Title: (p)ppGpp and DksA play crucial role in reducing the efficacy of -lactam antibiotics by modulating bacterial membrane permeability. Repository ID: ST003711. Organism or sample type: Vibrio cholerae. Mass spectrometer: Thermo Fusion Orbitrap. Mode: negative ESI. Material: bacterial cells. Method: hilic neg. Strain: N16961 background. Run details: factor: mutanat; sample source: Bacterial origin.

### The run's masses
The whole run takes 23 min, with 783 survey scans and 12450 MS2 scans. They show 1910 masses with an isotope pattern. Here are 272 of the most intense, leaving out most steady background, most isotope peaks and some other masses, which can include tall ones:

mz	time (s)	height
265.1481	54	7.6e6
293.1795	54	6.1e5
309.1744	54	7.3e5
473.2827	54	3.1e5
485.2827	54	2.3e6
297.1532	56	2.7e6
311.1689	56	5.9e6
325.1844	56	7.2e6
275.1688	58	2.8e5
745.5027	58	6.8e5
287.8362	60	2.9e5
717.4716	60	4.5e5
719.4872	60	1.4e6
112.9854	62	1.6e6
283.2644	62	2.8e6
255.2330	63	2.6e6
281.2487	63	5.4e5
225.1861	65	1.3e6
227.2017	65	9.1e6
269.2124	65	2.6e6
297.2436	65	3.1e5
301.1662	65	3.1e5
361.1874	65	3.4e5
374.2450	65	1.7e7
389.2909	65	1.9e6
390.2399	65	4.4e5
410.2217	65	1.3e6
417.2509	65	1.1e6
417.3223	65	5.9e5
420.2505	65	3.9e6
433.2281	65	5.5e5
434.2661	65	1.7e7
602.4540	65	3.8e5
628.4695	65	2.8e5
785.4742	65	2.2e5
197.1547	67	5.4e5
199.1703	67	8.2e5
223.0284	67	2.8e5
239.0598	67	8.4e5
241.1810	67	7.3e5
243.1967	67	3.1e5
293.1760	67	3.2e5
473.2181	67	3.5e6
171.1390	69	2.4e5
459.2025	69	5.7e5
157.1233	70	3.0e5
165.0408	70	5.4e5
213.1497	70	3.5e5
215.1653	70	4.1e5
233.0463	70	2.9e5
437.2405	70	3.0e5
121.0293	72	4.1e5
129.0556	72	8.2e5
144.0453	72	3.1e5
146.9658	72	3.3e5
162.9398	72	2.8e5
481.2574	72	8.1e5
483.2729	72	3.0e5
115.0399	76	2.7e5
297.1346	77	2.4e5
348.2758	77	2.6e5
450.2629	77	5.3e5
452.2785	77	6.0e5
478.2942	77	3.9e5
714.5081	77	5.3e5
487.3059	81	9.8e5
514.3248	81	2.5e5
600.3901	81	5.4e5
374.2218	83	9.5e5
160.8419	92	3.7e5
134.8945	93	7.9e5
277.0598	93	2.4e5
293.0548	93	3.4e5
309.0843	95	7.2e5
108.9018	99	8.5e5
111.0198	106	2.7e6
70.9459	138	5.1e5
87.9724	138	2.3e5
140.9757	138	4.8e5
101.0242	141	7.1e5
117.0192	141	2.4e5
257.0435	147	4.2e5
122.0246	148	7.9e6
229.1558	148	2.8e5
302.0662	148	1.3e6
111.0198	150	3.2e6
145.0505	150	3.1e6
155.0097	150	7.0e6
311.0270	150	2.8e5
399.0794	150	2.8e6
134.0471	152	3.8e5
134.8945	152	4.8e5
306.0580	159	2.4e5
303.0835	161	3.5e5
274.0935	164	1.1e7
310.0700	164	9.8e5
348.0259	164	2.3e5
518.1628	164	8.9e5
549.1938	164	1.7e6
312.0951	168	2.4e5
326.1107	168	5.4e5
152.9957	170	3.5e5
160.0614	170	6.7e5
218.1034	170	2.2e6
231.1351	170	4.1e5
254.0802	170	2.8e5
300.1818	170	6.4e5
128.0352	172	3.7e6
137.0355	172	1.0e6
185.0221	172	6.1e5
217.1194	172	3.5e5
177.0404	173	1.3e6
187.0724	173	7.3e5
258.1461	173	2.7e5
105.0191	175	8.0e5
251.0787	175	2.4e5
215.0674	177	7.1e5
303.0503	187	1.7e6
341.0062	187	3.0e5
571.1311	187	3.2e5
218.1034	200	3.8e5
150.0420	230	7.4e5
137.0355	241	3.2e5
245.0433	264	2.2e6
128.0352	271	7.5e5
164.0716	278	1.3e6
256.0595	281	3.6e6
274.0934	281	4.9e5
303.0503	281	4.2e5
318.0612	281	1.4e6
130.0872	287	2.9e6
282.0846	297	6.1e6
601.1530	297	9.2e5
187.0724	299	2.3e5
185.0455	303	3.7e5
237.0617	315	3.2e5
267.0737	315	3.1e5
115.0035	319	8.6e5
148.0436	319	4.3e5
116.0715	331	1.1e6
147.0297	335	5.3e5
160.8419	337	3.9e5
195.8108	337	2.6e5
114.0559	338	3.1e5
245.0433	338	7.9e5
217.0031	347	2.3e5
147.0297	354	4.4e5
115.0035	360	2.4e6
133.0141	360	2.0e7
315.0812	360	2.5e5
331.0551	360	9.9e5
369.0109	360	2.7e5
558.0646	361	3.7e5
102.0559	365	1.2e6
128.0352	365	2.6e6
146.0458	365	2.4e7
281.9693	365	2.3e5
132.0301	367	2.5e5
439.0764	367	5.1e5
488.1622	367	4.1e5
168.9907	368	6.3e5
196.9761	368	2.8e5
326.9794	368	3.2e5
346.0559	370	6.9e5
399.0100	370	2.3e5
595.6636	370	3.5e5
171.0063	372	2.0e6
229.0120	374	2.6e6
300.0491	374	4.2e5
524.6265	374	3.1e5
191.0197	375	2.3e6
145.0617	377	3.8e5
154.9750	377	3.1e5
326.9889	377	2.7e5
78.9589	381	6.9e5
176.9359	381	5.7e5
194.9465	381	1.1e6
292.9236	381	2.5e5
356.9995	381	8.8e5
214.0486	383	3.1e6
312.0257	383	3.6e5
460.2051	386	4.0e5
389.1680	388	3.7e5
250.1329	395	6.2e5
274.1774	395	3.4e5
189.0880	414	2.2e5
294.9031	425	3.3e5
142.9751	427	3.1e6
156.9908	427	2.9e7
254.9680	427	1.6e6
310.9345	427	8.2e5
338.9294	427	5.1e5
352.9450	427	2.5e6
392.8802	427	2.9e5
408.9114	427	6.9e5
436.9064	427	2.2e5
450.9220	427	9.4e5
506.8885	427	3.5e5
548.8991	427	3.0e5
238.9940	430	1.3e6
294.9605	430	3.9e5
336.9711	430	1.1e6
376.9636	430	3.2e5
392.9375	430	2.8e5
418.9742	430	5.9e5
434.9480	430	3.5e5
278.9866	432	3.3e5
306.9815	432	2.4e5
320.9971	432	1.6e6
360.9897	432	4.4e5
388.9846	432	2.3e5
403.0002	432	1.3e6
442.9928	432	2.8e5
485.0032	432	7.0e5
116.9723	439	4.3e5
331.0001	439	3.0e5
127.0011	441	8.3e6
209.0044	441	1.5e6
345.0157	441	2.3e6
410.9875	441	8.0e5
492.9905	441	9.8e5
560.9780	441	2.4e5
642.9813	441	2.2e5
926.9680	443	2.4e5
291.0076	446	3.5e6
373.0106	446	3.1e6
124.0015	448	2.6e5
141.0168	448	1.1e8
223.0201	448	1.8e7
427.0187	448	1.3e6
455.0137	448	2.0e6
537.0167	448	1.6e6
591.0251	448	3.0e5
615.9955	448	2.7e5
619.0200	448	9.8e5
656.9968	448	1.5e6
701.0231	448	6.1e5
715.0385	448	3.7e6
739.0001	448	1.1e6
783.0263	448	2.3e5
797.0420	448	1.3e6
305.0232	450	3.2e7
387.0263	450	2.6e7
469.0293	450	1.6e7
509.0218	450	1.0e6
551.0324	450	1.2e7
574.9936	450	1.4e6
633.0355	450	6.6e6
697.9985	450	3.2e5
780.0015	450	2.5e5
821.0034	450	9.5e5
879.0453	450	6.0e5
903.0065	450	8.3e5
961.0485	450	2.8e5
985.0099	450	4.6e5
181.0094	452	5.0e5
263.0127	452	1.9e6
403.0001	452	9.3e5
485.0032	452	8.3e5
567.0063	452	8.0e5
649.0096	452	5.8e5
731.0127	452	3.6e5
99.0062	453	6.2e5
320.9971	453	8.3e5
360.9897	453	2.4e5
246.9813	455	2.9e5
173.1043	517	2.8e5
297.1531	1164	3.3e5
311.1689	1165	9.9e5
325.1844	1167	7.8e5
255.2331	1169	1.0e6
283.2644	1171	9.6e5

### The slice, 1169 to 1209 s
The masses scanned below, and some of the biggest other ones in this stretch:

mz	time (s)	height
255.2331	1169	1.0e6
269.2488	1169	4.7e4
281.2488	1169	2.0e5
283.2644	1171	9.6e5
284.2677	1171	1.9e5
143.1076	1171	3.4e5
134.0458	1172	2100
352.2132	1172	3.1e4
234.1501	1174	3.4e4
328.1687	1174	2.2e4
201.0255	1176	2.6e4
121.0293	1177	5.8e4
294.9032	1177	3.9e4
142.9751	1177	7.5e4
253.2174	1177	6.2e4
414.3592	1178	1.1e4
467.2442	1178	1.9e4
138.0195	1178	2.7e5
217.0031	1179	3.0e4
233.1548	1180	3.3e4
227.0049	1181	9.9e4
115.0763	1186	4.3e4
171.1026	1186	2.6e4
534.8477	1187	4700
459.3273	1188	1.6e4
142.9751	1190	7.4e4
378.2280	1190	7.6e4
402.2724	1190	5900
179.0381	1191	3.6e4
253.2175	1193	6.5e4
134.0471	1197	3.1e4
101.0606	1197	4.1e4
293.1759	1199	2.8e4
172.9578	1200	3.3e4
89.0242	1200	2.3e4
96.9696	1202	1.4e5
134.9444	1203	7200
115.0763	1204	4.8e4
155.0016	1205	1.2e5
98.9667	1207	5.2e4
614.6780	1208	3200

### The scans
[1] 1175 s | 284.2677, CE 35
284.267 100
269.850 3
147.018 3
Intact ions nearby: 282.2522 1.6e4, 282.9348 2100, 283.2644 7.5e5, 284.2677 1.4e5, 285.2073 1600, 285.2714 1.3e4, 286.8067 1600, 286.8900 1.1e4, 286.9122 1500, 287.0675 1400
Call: Tentative composition C18H35O2-. The selected precursor is its M+1 isotope peak.

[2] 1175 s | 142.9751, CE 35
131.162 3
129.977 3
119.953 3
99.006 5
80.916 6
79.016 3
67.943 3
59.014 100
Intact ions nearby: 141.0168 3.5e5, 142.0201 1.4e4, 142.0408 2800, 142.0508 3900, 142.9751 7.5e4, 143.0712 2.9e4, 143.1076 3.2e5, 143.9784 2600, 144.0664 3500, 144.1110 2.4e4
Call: Tentative composition C2H4ClO5-. This ion alone may not settle the call. The spectrum may be mixed.

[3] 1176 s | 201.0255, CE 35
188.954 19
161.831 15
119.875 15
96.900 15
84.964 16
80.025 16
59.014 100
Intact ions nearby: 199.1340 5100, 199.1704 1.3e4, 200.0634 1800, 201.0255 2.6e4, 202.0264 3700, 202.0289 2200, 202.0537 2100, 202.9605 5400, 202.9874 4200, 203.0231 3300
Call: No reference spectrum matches. No formula scored well.

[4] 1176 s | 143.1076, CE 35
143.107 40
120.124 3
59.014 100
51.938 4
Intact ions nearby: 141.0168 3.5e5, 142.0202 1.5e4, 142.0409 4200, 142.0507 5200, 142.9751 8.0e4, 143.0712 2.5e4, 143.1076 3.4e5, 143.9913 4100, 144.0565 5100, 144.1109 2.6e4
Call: C8H15O2-; most likely C8H16O2 as [M-H]-. No structure assigned.
Assigned peaks:
  59.014 = C2H3O2- (C6H12 lost)
  143.107 = precursor
Chance of each structure for C8H16O2 [M-H]-:
  Hexyl acetate, CCCCCCOC(C)=O (0.25)
  not listed (0.75)

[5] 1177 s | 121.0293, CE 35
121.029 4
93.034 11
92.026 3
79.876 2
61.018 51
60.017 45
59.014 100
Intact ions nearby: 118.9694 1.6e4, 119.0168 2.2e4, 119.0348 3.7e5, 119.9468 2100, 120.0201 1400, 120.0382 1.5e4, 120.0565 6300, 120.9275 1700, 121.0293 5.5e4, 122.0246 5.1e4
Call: C7H5O2-; most likely C7H6O2 as [M-H]-. No structure assigned.

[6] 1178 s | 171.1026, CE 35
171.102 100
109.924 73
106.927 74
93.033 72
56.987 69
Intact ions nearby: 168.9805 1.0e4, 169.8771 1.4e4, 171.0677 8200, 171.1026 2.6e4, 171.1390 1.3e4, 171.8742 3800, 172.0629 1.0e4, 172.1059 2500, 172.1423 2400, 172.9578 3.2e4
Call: Tentative composition C9H15O3-. Some main peaks are unassigned, so the spectrum may be mixed.

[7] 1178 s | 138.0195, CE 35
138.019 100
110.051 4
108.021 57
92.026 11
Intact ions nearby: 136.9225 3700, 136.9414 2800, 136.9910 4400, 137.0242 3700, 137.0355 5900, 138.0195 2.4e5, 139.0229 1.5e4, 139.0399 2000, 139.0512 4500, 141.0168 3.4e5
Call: C6H4NO3-; most likely C6H5NO3 as [M-H]-. No structure assigned.

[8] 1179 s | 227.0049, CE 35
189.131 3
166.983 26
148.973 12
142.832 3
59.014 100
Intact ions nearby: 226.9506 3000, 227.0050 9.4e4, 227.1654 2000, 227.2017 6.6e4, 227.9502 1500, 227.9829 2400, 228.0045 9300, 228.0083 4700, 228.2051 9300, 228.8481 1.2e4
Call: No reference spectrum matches. Formula candidates: C8H8N2O2PS-, score 0.08. Mass differences fit C2H4O2 to 166.983.

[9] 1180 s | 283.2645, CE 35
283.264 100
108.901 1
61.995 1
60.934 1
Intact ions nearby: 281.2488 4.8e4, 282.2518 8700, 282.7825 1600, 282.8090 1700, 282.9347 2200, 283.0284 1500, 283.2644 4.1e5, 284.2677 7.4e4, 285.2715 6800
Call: Tentative composition C18H35O2-.

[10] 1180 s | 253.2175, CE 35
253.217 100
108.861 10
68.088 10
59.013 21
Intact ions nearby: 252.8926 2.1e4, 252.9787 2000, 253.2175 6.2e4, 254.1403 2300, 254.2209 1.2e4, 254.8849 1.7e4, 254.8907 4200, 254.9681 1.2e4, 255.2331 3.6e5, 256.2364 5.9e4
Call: Tentative composition C16H29O2-.
Assigned peaks:
  59.013 = C2H3O2- (C14H26 lost)
  253.217 = precursor
Chance of each structure for C16H30O2 [M-H]-:
  11Z-Tetradecenyl acetate, CCC=CCCCCCCCCCCOC(C)=O (0.25)
  not listed (0.75)

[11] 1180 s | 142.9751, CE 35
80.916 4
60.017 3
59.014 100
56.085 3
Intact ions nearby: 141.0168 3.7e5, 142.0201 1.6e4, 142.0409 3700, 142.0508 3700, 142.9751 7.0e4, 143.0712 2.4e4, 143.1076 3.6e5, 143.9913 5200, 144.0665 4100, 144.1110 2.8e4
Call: Tentative composition C2H4ClO5-. This ion alone may not settle the call. The spectrum may be mixed.

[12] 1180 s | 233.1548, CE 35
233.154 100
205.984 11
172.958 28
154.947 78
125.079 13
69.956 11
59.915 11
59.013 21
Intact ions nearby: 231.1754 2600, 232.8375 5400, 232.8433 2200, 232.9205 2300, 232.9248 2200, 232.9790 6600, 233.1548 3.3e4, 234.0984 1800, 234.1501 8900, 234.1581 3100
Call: Tentative composition C15H21O2-. This ion alone may not settle the call. Some main peaks are unassigned, so the spectrum may be mixed.

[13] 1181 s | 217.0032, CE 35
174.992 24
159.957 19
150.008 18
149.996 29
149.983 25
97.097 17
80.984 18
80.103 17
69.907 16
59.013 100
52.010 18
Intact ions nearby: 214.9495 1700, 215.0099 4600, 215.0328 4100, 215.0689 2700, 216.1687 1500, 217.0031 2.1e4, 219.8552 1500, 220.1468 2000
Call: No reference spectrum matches. No formula scored well. Mass differences fit C2H2O to 174.992.

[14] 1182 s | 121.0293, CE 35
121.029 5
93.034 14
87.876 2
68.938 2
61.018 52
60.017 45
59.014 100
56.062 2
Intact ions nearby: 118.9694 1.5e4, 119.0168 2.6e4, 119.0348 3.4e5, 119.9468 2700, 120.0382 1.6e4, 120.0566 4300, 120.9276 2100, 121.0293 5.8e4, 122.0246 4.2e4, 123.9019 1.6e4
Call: C7H5O2-; most likely C7H6O2 as [M-H]-. No structure assigned.

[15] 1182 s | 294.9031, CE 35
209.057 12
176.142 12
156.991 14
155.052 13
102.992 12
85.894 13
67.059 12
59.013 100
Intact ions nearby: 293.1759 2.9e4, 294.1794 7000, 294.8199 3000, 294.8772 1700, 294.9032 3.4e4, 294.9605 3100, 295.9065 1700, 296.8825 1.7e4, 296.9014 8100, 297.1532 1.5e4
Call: Probably not a sample metabolite as such: salt cluster ion, C4H6O8ClK2-. A better scan would help confirm this.

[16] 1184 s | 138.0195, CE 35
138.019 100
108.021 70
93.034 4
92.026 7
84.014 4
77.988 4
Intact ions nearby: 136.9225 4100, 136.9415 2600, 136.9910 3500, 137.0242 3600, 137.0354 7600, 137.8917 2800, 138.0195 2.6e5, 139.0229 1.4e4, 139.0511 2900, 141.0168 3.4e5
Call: C6H4NO3-; most likely C6H5NO3 as [M-H]-. No structure assigned.

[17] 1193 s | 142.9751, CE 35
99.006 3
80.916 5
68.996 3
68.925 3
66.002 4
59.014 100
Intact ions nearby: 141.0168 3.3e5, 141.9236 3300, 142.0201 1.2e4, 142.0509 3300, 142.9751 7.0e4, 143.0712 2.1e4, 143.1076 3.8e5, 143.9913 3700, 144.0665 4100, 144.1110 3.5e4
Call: Tentative composition C2H4ClO5-. This ion alone may not settle the call. The spectrum may be mixed.

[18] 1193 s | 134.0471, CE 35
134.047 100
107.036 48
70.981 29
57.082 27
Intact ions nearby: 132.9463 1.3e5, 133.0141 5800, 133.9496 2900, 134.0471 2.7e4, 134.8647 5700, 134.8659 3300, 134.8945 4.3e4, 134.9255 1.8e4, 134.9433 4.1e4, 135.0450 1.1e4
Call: Composition C5H4N5-; not identified further.

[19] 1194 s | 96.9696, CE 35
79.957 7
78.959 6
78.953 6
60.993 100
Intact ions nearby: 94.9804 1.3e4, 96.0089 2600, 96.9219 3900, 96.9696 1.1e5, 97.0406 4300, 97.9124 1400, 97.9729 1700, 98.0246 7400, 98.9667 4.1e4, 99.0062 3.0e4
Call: CH2ClO3-; most likely CH3ClO3 as [M-H]-. No structure assigned. A better scan would help confirm this.
Assigned peaks:
  60.993 = CHO3- (HCl lost)
  78.959 = CClO2- (H2O lost)
Chance of each structure:
  chloromethanetriol, OC(O)(O)Cl as [M-H]- (0.29)
  Carbonic acid, O=C(O)O as [M+Cl]- (0.10)
  not listed (0.61)

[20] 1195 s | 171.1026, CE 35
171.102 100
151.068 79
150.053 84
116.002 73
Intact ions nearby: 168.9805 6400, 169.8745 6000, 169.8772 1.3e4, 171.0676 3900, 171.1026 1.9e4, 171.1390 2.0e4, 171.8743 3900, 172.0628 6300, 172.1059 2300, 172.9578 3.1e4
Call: Tentative composition C9H15O3-. Some main peaks are unassigned, so the spectrum may be mixed. The spectrum may be mixed.

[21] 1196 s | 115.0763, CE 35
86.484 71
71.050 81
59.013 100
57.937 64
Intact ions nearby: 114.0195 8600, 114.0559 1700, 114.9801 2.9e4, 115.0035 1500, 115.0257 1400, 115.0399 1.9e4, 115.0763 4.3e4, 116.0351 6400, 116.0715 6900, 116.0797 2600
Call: C6H11O2-; most likely C6H12O2 as [M-H]-. No structure assigned. The spectrum may be mixed.
Assigned peaks:
  59.013 = C2H3O2- (C4H8 lost)
  71.050 = C4H7O- (C2H4O lost)
Chance of each structure for C6H12O2 [M-H]-:
  Butyl acetate, CCCCOC(C)=O (0.09)
  3-methylpent-1-ene-2,3-diol, C=C(O)C(C)(O)CC (0.04)
  Isobutyl acetate, CC(=O)OCC(C)C (0.03)
  not listed (0.84)

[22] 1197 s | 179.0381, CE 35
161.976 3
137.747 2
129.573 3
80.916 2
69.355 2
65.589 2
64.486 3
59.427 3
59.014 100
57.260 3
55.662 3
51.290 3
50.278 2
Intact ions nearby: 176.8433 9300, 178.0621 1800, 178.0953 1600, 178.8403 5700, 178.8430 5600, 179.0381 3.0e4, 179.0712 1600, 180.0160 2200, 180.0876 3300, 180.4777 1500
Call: C6H11O4S-; most likely C6H12O4S as [M-H]-. No structure assigned.
Assigned peaks:
  59.014 = C2H3O2- (C4H8O2S lost)

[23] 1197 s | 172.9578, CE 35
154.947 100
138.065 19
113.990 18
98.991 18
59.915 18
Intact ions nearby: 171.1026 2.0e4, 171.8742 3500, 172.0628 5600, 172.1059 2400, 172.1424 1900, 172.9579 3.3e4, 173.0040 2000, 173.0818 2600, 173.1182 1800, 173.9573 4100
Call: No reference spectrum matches. Formula candidates: C5H2ClN2OS-, score 0.11. Mass differences fit H2O to 154.947.

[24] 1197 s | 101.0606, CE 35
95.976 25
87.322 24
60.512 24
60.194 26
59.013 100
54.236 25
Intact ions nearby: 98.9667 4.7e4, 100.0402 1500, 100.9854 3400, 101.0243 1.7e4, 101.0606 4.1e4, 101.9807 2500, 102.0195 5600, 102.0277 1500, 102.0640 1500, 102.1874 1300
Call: Composition C5H9O2-; not identified further. A better scan would help confirm this. Some main peaks are unassigned, so the spectrum may be mixed.

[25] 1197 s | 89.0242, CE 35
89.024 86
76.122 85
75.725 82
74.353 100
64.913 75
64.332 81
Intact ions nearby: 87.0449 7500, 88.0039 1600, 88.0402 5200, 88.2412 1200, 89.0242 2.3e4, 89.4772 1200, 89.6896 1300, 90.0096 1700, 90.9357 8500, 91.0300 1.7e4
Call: Tentative composition C3H5O3-. May be an in-source fragment. Some main peaks are unassigned, so the spectrum may be mixed.

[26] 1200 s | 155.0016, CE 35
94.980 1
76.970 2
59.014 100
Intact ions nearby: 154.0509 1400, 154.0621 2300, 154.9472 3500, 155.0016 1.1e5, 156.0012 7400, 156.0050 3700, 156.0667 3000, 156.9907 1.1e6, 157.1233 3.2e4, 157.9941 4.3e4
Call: Tentative composition C3H7O5S-. This spectrum alone may not be enough to confirm it.
Assigned peaks:
  59.014 = C2H3O2- (CH4O3S lost)
Chance of each structure for C3H8O5S [M-H]-:
  LLQ, O=S(=O)(O)CC(O)CO (0.45)
  2,2-dihydroxypropane-1-sulfonic acid, CC(O)(O)CS(=O)(=O)O (0.03)
  not listed (0.52)

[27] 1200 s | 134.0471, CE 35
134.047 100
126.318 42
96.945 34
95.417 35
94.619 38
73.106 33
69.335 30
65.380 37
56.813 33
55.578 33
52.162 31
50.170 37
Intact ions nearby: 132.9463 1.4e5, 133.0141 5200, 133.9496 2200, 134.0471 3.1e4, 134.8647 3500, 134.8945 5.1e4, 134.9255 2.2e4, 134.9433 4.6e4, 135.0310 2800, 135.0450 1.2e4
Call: Tentative composition C5H4N5-. A better scan would help confirm this. Some main peaks are unassigned, so the spectrum may be mixed.

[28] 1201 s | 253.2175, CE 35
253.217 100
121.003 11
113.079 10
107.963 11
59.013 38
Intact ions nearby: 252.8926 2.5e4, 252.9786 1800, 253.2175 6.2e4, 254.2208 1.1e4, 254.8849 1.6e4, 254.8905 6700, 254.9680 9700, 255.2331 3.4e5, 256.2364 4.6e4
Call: Tentative composition C16H29O2-.
Assigned peaks:
  59.013 = C2H3O2- (C14H26 lost)
  253.217 = precursor
Chance of each structure for C16H30O2 [M-H]-:
  11Z-Tetradecenyl acetate, CCC=CCCCCCCCCCCOC(C)=O (0.25)
  12-methyltridec-11-enyl acetate, CC(=O)OCCCCCCCCCCC=C(C)C (0.03)
  not listed (0.72)

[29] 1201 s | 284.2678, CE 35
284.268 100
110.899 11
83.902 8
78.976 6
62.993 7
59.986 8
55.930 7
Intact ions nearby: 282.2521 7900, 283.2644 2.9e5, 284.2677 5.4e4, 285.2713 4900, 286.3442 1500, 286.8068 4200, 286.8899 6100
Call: Tentative composition C18H35O2-. The selected precursor is its M+1 isotope peak.

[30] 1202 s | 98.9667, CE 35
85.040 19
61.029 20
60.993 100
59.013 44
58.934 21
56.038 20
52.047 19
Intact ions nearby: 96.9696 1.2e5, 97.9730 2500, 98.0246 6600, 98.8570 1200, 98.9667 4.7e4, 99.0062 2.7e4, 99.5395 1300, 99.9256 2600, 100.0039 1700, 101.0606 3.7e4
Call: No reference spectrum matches. No formula scored well.

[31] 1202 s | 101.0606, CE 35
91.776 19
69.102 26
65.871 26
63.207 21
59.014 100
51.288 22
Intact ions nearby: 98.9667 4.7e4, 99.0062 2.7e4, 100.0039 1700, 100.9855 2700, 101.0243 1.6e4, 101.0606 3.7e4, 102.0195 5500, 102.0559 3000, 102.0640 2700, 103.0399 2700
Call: Composition C5H9O2-; not identified further. A better scan would help confirm this. Some main peaks are unassigned, so the spectrum may be mixed.

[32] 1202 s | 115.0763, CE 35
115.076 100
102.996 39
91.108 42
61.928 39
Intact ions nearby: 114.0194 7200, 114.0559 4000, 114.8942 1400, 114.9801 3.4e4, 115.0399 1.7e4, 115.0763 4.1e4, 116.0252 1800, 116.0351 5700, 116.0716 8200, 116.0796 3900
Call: Tentative composition C6H11O2-. A better scan would help confirm this. Some main peaks are unassigned, so the spectrum may be mixed. The spectrum may be mixed.

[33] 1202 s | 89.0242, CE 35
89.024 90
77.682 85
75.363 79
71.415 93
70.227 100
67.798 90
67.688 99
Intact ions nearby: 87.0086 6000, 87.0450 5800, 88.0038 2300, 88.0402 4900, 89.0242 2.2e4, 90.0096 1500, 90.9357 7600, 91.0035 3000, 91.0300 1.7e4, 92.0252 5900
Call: Composition C3H5O3-; not identified further. May be an in-source fragment. Some main peaks are unassigned, so the spectrum may be mixed.

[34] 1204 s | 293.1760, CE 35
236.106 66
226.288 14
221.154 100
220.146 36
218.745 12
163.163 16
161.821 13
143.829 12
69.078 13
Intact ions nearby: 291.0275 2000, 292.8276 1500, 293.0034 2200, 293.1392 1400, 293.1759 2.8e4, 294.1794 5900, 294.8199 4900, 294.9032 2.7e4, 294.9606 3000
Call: Composition C17H25O4-; not identified further.

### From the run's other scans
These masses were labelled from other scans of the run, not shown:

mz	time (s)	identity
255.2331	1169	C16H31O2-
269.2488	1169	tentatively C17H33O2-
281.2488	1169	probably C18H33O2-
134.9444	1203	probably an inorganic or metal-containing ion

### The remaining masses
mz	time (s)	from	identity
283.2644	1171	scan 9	tentatively C18H35O2-
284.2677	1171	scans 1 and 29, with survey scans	probably an isotope peak of 283.2644
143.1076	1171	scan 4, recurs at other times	probably C8H16O2 [M-H]- (perhaps background, or a peak's tail)
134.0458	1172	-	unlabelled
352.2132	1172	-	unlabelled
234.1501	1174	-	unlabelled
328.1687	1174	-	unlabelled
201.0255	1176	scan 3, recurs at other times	unlabelled (perhaps background, or a peak's tail)
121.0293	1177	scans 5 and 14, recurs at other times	probably C7H6O2 [M-H]- (perhaps background, or a peak's tail)
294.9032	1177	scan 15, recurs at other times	probably a salt cluster ion (perhaps background, or a peak's tail)
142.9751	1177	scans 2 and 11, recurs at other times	tentatively C2H4ClO5- (the spectrum may be mixed) (perhaps background, or a peak's tail)
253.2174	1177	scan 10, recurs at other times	tentatively C16H29O2- (perhaps background, or a peak's tail)
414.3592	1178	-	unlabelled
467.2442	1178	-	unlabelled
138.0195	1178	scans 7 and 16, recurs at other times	probably C6H5NO3 [M-H]- (perhaps background, or a peak's tail)
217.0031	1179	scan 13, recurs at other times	unlabelled (perhaps background, or a peak's tail)
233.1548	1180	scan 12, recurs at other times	tentatively C15H21O2- (the spectrum may be mixed) (perhaps background, or a peak's tail)
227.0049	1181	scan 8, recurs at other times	unlabelled (perhaps background, or a peak's tail)
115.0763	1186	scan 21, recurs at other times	probably C6H12O2 [M-H]- (the spectrum may be mixed) (perhaps background, or a peak's tail)
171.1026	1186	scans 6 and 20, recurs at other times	tentatively C9H15O3- (the spectrum may be mixed) (perhaps background, or a peak's tail)
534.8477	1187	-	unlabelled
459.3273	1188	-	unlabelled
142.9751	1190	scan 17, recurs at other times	tentatively C2H4ClO5- (the spectrum may be mixed) (perhaps background, or a peak's tail)
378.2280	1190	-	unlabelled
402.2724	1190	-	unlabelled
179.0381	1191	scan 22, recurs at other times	probably C6H12O4S [M-H]- (perhaps background, or a peak's tail)
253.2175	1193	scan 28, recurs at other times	tentatively C16H29O2- (perhaps background, or a peak's tail)
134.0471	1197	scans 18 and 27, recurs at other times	probably C5H4N5- (perhaps background, or a peak's tail)
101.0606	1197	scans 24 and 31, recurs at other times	probably C5H9O2- (the spectrum may be mixed) (perhaps background, or a peak's tail)
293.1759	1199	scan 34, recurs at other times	probably C17H25O4- (perhaps background, or a peak's tail)
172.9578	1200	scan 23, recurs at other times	unlabelled (perhaps background, or a peak's tail)
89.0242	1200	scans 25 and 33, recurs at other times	tentatively C3H5O3- (the spectrum may be mixed) (perhaps background, or a peak's tail)
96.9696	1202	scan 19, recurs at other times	probably CH3ClO3 [M-H]- (perhaps background, or a peak's tail)
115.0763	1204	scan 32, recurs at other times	tentatively C6H11O2- (the spectrum may be mixed) (perhaps background, or a peak's tail)
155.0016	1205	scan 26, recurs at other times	tentatively C3H7O5S- (perhaps background, or a peak's tail)
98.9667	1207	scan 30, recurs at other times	unlabelled (perhaps background, or a peak's tail)
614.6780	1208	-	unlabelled